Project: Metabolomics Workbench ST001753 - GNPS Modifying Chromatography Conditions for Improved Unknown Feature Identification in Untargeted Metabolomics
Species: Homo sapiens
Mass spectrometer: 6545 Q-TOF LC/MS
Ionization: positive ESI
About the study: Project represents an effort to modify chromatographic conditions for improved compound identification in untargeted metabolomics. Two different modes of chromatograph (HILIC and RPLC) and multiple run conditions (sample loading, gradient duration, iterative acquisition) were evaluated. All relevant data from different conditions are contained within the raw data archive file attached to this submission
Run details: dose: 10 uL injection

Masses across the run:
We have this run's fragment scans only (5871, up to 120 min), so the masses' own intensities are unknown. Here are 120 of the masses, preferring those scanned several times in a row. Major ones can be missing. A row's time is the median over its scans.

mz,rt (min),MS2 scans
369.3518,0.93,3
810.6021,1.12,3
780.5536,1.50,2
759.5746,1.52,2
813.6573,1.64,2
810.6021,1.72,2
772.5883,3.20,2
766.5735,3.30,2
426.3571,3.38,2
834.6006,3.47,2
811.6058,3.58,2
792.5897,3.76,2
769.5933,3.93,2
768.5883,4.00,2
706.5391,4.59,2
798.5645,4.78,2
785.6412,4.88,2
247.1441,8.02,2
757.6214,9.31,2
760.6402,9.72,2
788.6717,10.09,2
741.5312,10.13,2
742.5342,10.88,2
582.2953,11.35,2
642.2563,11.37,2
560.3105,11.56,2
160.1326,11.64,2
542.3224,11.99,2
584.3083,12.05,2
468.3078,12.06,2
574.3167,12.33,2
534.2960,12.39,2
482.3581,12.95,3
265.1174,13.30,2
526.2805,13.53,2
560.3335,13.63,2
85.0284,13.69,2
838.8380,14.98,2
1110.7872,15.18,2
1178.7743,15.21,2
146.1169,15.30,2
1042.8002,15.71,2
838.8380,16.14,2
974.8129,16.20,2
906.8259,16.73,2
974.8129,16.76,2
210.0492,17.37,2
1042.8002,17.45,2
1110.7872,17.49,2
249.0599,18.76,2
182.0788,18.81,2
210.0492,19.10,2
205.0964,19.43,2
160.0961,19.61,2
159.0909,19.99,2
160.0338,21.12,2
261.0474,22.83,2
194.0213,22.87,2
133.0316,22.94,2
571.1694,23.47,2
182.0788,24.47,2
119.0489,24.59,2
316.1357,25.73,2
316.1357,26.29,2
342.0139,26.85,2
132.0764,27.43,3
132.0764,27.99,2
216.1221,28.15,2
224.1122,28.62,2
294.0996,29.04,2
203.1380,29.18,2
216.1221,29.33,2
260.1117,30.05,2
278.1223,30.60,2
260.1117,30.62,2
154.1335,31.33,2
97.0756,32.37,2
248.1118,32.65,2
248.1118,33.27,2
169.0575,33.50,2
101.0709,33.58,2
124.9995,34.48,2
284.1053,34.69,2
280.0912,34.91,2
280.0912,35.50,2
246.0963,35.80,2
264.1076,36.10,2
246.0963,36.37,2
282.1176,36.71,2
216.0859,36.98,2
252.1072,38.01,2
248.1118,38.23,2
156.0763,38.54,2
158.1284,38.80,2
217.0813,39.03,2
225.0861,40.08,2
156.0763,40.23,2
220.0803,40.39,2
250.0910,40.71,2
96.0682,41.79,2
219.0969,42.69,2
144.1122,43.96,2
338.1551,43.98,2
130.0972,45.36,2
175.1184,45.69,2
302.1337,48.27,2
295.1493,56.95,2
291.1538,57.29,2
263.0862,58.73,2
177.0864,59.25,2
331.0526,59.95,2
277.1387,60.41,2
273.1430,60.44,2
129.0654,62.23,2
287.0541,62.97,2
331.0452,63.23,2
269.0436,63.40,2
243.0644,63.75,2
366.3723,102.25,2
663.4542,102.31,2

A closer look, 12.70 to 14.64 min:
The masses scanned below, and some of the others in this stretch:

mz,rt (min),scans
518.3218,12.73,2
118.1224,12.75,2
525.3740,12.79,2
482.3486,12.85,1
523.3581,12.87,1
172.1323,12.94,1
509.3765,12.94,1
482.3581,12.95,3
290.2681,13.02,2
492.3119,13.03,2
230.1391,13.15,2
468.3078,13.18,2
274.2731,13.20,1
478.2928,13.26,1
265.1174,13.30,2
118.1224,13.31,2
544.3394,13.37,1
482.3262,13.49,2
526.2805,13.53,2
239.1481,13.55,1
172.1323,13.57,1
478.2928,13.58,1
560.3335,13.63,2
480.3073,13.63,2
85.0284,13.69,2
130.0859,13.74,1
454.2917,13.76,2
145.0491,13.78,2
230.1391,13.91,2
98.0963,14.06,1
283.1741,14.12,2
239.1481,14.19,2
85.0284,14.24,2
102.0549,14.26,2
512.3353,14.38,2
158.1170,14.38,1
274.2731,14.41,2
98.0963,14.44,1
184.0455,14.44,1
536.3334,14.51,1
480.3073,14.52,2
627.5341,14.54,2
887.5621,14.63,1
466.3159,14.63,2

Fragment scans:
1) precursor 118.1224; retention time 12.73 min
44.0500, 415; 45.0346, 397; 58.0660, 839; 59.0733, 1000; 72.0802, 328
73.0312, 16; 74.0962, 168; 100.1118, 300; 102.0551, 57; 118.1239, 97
[M+H]+ of C6H15NO, probably N,N-Diethylethanolamine, CCN(CC)CCO. Class: Organonitrogen compounds.
Structure candidates for C6H15NO [M+H]+, most likely first:
0.80 N,N-Diethylethanolamine, CCN(CC)CCO
0.20 not listed
Assigned peaks:
44.0500 = C2H6N+ (C4H10O lost)
45.0346 = C2H5O+ (C4H11N lost)
58.0660 = C3H8N+ (C3H8O lost)
72.0802 = C4H10N+ (C2H6O lost)
74.0962 = C4H12N+ (C2H4O lost)
100.1118 = C6H14N+ (H2O lost)
118.1239 = precursor

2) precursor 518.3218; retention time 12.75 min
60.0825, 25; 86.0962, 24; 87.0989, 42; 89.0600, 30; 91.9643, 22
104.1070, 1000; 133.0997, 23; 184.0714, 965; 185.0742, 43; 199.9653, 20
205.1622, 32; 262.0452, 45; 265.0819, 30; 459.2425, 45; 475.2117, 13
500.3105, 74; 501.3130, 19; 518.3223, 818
The ion is C24H50NNaO7P+. Class: Glycerophospholipids. Another ion of the same compound would help confirm this.
Assigned peaks:
104.1070 = C5H14NO+
262.0452 = C7H14NNaO6P+
500.3105 = C24H48NNaO6P+ (H2O lost)
518.3223 = precursor

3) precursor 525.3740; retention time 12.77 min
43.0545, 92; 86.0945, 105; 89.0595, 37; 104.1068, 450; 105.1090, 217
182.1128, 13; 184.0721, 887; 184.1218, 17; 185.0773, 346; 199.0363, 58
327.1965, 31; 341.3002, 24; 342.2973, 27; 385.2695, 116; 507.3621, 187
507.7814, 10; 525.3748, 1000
The ion is C26H55NO7P+. Class: Glycerophospholipids. What was isolated is the M+1 isotope of that ion.

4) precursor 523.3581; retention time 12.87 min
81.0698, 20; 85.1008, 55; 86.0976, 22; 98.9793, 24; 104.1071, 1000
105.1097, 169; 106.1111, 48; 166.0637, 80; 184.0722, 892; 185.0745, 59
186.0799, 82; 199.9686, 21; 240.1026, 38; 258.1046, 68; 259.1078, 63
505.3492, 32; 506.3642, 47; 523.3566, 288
The ion is C26H53NO7P+. Class: Glycerophospholipids. What was isolated is the M+1 isotope of that ion.

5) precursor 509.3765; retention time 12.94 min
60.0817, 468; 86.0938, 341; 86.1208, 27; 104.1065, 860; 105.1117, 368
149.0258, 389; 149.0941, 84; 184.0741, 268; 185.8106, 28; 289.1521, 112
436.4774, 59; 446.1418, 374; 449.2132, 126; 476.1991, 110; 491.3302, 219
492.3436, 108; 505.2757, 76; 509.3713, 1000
Small ions: 104.1065 C5H14NO+, 60.0817 C3H10N+. No formula scored well. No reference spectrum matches.

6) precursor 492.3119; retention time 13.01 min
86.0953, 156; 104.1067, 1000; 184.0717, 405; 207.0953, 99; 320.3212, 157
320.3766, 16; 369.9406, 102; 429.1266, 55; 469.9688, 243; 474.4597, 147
Small ions: 104.1067 C5H14NO+, 86.0953 C5H12N+. No formula scored well. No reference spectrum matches.

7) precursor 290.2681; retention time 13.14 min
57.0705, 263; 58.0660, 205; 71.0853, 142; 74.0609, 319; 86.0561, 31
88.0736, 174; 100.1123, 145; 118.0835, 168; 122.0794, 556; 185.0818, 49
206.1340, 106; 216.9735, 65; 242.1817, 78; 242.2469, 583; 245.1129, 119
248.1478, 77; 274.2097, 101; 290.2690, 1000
Tentatively N,N-bis(2-hydroxyethyl)dodecan-1-amine oxide, CCCCCCCCCCCC[N+]([O-])(CCO)CCO or a related isomer (C16H35NO3, [M+H]+). Class: Organonitrogen compounds. This scan alone may not settle the call.
Assigned peaks:
57.0705 = C4H9+
58.0660 = C3H8N+
71.0853 = C5H11+
74.0609 = C3H8NO+
100.1123 = C6H14N+
242.2469 = C15H32NO+ (CH4O2 lost)
290.2690 = precursor

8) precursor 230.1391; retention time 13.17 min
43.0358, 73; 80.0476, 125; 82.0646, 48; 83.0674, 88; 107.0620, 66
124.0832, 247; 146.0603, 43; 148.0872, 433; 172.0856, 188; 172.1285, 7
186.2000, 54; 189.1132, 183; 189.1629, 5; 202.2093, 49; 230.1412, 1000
The ion is C12H16N5+. Class: Diazines. This scan alone may not settle the call.
Assigned peaks:
82.0646 = C5H8N+
148.0872 = C8H10N3+ (C4H6N2 lost)
172.0856 = C10H10N3+ (C2H6N2 lost)
189.1132 = C10H13N4+ (C2H3N lost)
230.1412 = precursor

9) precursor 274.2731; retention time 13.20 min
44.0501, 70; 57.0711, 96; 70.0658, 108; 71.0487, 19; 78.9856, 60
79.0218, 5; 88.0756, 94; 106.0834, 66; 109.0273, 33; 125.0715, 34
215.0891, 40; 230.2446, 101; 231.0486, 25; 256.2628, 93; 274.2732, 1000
Ion C16H36NO2+, likely [M+H]+ of C16H35NO2; structure open.

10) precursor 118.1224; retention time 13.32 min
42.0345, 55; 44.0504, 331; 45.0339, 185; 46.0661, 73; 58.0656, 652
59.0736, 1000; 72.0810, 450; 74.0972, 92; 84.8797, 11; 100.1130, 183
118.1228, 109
[M+H]+ of C6H15NO, probably N,N-Diethylethanolamine, CCN(CC)CCO. Class: Organonitrogen compounds.
Structure candidates for C6H15NO [M+H]+, most likely first:
0.80 N,N-Diethylethanolamine, CCN(CC)CCO
0.20 not listed
Assigned peaks:
42.0345 = C2H4N+
44.0504 = C2H6N+ (C4H10O lost)
45.0339 = C2H5O+ (C4H11N lost)
46.0661 = C2H8N+ (C4H8O lost)
58.0656 = C3H8N+ (C3H8O lost)
72.0810 = C4H10N+ (C2H6O lost)
74.0972 = C4H12N+ (C2H4O lost)
100.1130 = C6H14N+ (H2O lost)
118.1228 = precursor

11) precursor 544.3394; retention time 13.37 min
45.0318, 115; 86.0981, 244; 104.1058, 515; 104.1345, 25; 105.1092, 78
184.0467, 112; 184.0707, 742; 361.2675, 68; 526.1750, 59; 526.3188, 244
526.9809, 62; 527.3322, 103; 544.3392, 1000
Best ion formula, uncertain: C26H52NNaO7P+. Another ion of the same compound would help confirm this.
Assigned peaks:
104.1058 = C5H14NO+
544.3392 = precursor

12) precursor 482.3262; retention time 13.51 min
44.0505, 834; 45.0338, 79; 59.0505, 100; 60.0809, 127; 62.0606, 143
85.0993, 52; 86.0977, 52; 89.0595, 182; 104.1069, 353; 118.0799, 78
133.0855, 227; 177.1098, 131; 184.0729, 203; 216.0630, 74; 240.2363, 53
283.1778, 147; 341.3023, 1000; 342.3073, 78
Small ions: 104.1069 C5H14NO+, 89.0595 C4H9O2+, 62.0606 C2H8NO+, 60.0809 C3H10N+, 45.0338 C2H5O+, 44.0505 C2H6N+. No formula scored well. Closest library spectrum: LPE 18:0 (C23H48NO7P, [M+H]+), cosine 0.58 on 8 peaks; too weak to name it.

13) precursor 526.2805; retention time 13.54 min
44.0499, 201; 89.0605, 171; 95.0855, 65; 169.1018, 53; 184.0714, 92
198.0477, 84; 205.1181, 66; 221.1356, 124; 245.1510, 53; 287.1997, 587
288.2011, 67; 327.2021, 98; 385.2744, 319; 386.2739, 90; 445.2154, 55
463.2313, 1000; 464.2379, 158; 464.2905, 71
Small ions: 169.1018 C13H13+, 95.0855 C7H11+, 89.0605 C4H9O2+, 44.0499 C2H6N+. No formula scored well. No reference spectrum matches.

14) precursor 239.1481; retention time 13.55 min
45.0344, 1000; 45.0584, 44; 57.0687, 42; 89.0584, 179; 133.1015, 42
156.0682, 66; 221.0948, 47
[M+H]+ of C10H22O6; best candidate, uncertain: pentaethylene glycol, OCCOCCOCCOCCOCCO. This scan alone may not settle the call.
Structure candidates for C10H22O6 [M+H]+, most likely first:
0.60 pentaethylene glycol, OCCOCCOCCOCCOCCO
0.40 not listed
Assigned peaks:
45.0344 = C2H5O+
57.0687 = C4H9+

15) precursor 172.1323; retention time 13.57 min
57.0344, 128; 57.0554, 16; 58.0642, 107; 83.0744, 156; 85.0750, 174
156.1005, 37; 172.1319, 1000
The ion is C9H18NO2+. This scan alone may not settle the call.

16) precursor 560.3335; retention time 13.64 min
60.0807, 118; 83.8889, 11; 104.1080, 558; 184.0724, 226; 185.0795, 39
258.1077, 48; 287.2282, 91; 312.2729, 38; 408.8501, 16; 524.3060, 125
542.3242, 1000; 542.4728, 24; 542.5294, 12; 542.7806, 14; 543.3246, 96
Likely the lipid LPC 20:4;O (C28H50NO8P, [M+H]+).
Assigned peaks:
60.0807 = C3H10N+
104.1080 = C5H14NO+
184.0724 = C5H15NO4P+
542.3242 = C28H49NO7P+ (H2O lost)

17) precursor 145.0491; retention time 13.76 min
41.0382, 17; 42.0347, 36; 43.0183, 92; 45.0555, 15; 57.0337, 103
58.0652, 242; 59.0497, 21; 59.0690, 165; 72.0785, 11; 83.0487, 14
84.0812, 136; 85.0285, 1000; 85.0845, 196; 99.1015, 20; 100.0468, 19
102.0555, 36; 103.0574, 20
Losses from the precursor: C2H4O2 to 85.0285. Small ions: 85.0285 C4H5O2+, 57.0337 C3H5O+, 43.0183 C2H3O+. No formula scored well. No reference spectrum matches.

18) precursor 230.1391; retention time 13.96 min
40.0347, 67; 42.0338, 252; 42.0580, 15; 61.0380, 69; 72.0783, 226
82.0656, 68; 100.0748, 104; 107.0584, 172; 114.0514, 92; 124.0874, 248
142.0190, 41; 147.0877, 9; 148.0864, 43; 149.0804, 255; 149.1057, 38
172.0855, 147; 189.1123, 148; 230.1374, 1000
Small ions: 148.0864 C8H10N3+, 82.0656 C5H8N+, 42.0338 C2H4N+. Formula candidates: C11H20NO4+ 0.34. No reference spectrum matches.

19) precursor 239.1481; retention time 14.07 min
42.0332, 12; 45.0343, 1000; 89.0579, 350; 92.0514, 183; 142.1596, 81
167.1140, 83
[M+H]+ of C10H22O6; best candidate, uncertain: pentaethylene glycol, OCCOCCOCCOCCOCCO. Class: Organooxygen compounds. This scan alone may not settle the call.
Structure candidates for C10H22O6 [M+H]+, most likely first:
0.61 pentaethylene glycol, OCCOCCOCCOCCOCCO
0.39 not listed
Assigned peaks:
45.0343 = C2H5O+

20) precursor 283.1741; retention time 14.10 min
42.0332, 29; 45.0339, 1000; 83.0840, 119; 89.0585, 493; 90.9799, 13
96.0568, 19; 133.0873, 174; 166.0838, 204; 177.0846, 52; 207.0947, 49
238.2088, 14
[M+H]+ of C12H26O7; best candidate, uncertain: Hexaethylene glycol, OCCOCCOCCOCCOCCOCCO. Class: Organooxygen compounds.
Structure candidates for C12H26O7 [M+H]+, most likely first:
0.68 Hexaethylene glycol, OCCOCCOCCOCCOCCOCCO
0.32 not listed
Assigned peaks:
45.0339 = C2H5O+
89.0585 = C4H9O2+

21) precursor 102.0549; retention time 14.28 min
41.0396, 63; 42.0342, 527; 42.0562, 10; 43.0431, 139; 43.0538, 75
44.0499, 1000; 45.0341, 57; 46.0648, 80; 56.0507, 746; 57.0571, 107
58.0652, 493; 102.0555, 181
Ion C4H8NO2+, likely [M+H]+ of C4H7NO2; structure open.
Structure candidates for C4H7NO2 [M+H]+, most likely first:
0.10 3-(dimethylamino)oxiran-2-one, CN(C)C1OC1=O
0.07 1-methylaziridine-2-carboxylic acid, CN1CC1C(=O)O
0.83 not listed
Assigned peaks:
41.0396 = C3H5+ (CH3NO2 lost)
42.0342 = C2H4N+ (C2H4O2 lost)
43.0538 = C3H7+ (CHNO2 lost)
44.0499 = C2H6N+ (C2H2O2 lost)
45.0341 = C2H5O+ (C2H3NO lost)
46.0648 = C2H8N+ (C2O2 lost)
58.0652 = C3H8N+ (CO2 lost)
102.0555 = precursor

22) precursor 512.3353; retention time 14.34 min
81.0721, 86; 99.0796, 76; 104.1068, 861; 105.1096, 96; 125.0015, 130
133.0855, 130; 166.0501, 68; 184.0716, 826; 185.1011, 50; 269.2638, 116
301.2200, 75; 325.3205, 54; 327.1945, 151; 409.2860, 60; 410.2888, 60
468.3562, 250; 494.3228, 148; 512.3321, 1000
A weak lead: LPC 16:0;O, C24H50NO8P, [M+H]+.
Assigned peaks:
99.0796 = C6H11O+
104.1068 = C5H14NO+
133.0855 = C6H13O3+
166.0501 = C8H8NO3+
327.1945 = C14H32O6P+
410.2888 = C23H40NO5+
494.3228 = C24H49NO7P+ (H2O lost)
512.3321 = precursor

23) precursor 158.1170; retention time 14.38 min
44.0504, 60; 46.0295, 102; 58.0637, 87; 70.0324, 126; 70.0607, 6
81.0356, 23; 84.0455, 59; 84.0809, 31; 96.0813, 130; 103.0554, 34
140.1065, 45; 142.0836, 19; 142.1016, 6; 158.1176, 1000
Ion C8H16NO2+, likely [M+H]+ of C8H15NO2; structure open.
Structure candidates for C8H15NO2 [M+H]+, most likely first:
0.16 2-Epilentiginosine, OC1CN2CCCCC2C1O
0.08 CC1CNC2COCCC2O1
0.03 1-(2-hydroxy-1,3-dimethylpyrrolidin-2-yl)ethanone, CC(=O)C1(O)C(C)CCN1C
0.73 not listed
Assigned peaks:
44.0504 = C2H6N+
46.0295 = CH4NO+
84.0809 = C5H10N+ (C3H6O2 lost)
96.0813 = C6H10N+ (C2H6O2 lost)
140.1065 = C8H14NO+ (H2O lost)
158.1176 = precursor

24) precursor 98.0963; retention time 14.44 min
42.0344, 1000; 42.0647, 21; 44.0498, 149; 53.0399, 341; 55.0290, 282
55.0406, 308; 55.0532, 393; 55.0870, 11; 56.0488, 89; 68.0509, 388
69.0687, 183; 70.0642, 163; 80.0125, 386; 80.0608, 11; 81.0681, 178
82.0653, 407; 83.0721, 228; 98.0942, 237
Ion C6H12N+, likely [M+H]+ of C6H11N; structure open.
Assigned peaks:
42.0344 = C2H4N+ (C4H8 lost)
44.0498 = C2H6N+ (C4H6 lost)
55.0532 = C4H7+ (C2H5N lost)
56.0488 = C3H6N+ (C3H6 lost)
69.0687 = C5H9+ (CH3N lost)
70.0642 = C4H8N+ (C2H4 lost)
82.0653 = C5H8N+ (CH4 lost)

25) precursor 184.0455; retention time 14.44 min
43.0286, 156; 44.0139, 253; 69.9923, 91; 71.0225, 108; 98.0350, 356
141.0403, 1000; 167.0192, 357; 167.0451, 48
Ion C5H6N5O3+, likely [M+H]+ of C5H5N5O3; structure open.
Structure candidates for C5H5N5O3 [M+H]+, most likely first:
0.10 8-(hydroxyamino)-3,7-dihydropurine-2,6-dione, O=c1[nH]c(=O)c2[nH]c(NO)nc2[nH]1
0.10 5-amino-3,7-dihydropurine-2,6,8-trione, NC12NC(=O)N=C1NC(=O)NC2=O
0.05 2-amino-4-hydroxy-1,9-dihydropurine-6,8-dione, NC1=NC2(O)NC(=O)N=C2C(=O)N1
0.04 NC(=O)N=C1C(=O)NC(=O)N=C1N (in silico)
0.03 2-amino-2-hydroxy-1,9-dihydropurine-6,8-dione, NC1(O)N=C2NC(=O)N=C2C(=O)N1
0.68 not listed
Assigned peaks:
44.0139 = CH2NO+
69.9923 = C2NO2+
98.0350 = C3H4N3O+ (C2H2N2O2 lost)
141.0403 = C4H5N4O2+ (HNCO lost)
167.0192 = C5H3N4O3+ (NH3 lost)

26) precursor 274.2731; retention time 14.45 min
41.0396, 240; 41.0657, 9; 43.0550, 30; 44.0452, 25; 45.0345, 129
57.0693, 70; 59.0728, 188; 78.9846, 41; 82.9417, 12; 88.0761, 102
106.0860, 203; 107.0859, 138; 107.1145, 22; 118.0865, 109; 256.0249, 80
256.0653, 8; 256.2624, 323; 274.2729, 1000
The ion is C16H36NO2+. Class: Fatty Acyls.
Assigned peaks:
41.0396 = C3H5+
43.0550 = C3H7+
45.0345 = C2H5O+
57.0693 = C4H9+
107.0859 = C8H11+
256.2624 = C16H34NO+ (H2O lost)
274.2729 = precursor

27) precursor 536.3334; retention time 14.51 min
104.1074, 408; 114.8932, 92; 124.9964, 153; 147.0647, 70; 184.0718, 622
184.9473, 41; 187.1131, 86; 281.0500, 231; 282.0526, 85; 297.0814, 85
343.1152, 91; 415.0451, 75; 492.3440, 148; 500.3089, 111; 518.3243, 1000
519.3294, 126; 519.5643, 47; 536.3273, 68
Ion C26H51NO8P+, likely [M+H]+ of C26H50NO8P; structure open. Class: Glycerophospholipids.
Assigned peaks:
104.1074 = C5H14NO+
147.0647 = C6H11O4+
184.9473 = C2H2O8P+
492.3440 = C25H51NO6P+ (CO2 lost)
518.3243 = C26H49NO7P+ (H2O lost)

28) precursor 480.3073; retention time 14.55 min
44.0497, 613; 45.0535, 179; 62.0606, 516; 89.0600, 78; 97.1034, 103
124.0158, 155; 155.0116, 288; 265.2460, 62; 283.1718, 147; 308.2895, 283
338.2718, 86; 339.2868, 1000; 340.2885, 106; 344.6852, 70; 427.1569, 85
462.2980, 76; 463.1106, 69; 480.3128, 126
[M+H]+ of LPE 18:1, C23H46NO7P (rule-based lipid annotation). The chain is known only by its carbons and double bonds.
Assigned peaks:
44.0497 = C2H6N+
62.0606 = C2H8NO+
89.0600 = C4H9O2+
124.0158 = C2H7NO3P+
339.2868 = C21H39O3+
462.2980 = C23H45NO6P+ (H2O lost)
480.3128 = precursor

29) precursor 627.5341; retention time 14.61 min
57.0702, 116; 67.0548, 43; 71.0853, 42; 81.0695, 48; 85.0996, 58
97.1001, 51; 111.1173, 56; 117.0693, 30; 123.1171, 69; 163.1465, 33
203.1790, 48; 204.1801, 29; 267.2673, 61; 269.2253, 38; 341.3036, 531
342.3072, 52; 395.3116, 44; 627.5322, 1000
Small ions: 123.1171 C9H15+, 117.0693 C9H9+, 111.1173 C8H15+, 97.1001 C7H13+, 81.0695 C6H9+, 71.0853 C5H11+, 67.0548 C5H7+, 57.0702 C4H9+. No formula scored well. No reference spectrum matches.

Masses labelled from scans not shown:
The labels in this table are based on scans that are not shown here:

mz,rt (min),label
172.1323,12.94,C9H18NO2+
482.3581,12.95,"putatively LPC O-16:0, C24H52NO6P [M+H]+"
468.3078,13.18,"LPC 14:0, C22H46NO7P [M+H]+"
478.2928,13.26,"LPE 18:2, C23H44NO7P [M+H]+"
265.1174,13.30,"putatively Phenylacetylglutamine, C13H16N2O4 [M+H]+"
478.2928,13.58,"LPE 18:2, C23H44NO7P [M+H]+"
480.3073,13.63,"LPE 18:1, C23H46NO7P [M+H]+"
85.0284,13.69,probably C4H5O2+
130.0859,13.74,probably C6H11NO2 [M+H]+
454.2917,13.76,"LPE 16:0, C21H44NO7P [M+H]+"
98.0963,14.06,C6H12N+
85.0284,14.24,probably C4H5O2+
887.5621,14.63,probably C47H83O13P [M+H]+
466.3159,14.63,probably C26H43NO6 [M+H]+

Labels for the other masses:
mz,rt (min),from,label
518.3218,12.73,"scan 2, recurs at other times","probably C24H50NNaO7P+ (perhaps background, or a peak's tail)"
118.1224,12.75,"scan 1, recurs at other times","likely N,N-Diethylethanolamine, C6H15NO [M+H]+, usually a lab contaminant (perhaps background, or a peak's tail)"
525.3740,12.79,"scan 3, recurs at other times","perhaps an isotope peak of C26H55NO7P+ (perhaps background, or a peak's tail)"
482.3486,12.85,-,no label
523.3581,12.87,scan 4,perhaps an isotope peak of C26H53NO7P+
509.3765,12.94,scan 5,no label
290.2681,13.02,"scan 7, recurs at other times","tentatively N,N-bis(2-hydroxyethyl)dodecan-1-amine oxide or an isomer, C16H35NO3 [M+H]+, usually a lab contaminant (perhaps background, or a peak's tail)"
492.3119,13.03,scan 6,no label
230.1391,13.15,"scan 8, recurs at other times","probably C12H16N5+ (perhaps background, or a peak's tail)"
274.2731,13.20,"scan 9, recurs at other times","probably C16H35NO2 [M+H]+ (perhaps background, or a peak's tail)"
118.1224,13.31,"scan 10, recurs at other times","likely N,N-Diethylethanolamine, C6H15NO [M+H]+, usually a lab contaminant (perhaps background, or a peak's tail)"
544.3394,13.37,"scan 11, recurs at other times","tentatively C26H52NNaO7P+ (perhaps background, or a peak's tail)"
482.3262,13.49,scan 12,no label
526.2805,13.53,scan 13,no label
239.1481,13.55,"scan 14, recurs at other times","tentatively pentaethylene glycol, C10H22O6 [M+H]+, usually a lab contaminant (perhaps background, or a peak's tail)"
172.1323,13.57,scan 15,probably C9H18NO2+
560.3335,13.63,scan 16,"likely LPC 20:4;O, C28H50NO8P [M+H]+"
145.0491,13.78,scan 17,no label
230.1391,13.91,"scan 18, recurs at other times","no label (perhaps background, or a peak's tail)"
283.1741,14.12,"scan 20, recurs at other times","tentatively Hexaethylene glycol, C12H26O7 [M+H]+, usually a lab contaminant (perhaps background, or a peak's tail)"
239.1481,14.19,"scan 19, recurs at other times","tentatively pentaethylene glycol, C10H22O6 [M+H]+, usually a lab contaminant (perhaps background, or a peak's tail)"
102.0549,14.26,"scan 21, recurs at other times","probably C4H7NO2 [M+H]+ (perhaps background, or a peak's tail)"
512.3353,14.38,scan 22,"tentatively LPC 16:0;O, C24H50NO8P [M+H]+"
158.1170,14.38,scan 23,probably C8H15NO2 [M+H]+
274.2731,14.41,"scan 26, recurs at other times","C16H36NO2+ (perhaps background, or a peak's tail)"
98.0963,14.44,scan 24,probably C6H11N [M+H]+
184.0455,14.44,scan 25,probably C5H5N5O3 [M+H]+
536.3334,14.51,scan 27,probably C26H50NO8P [M+H]+
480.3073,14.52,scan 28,"LPE 18:1, C23H46NO7P [M+H]+"
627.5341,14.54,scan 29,no label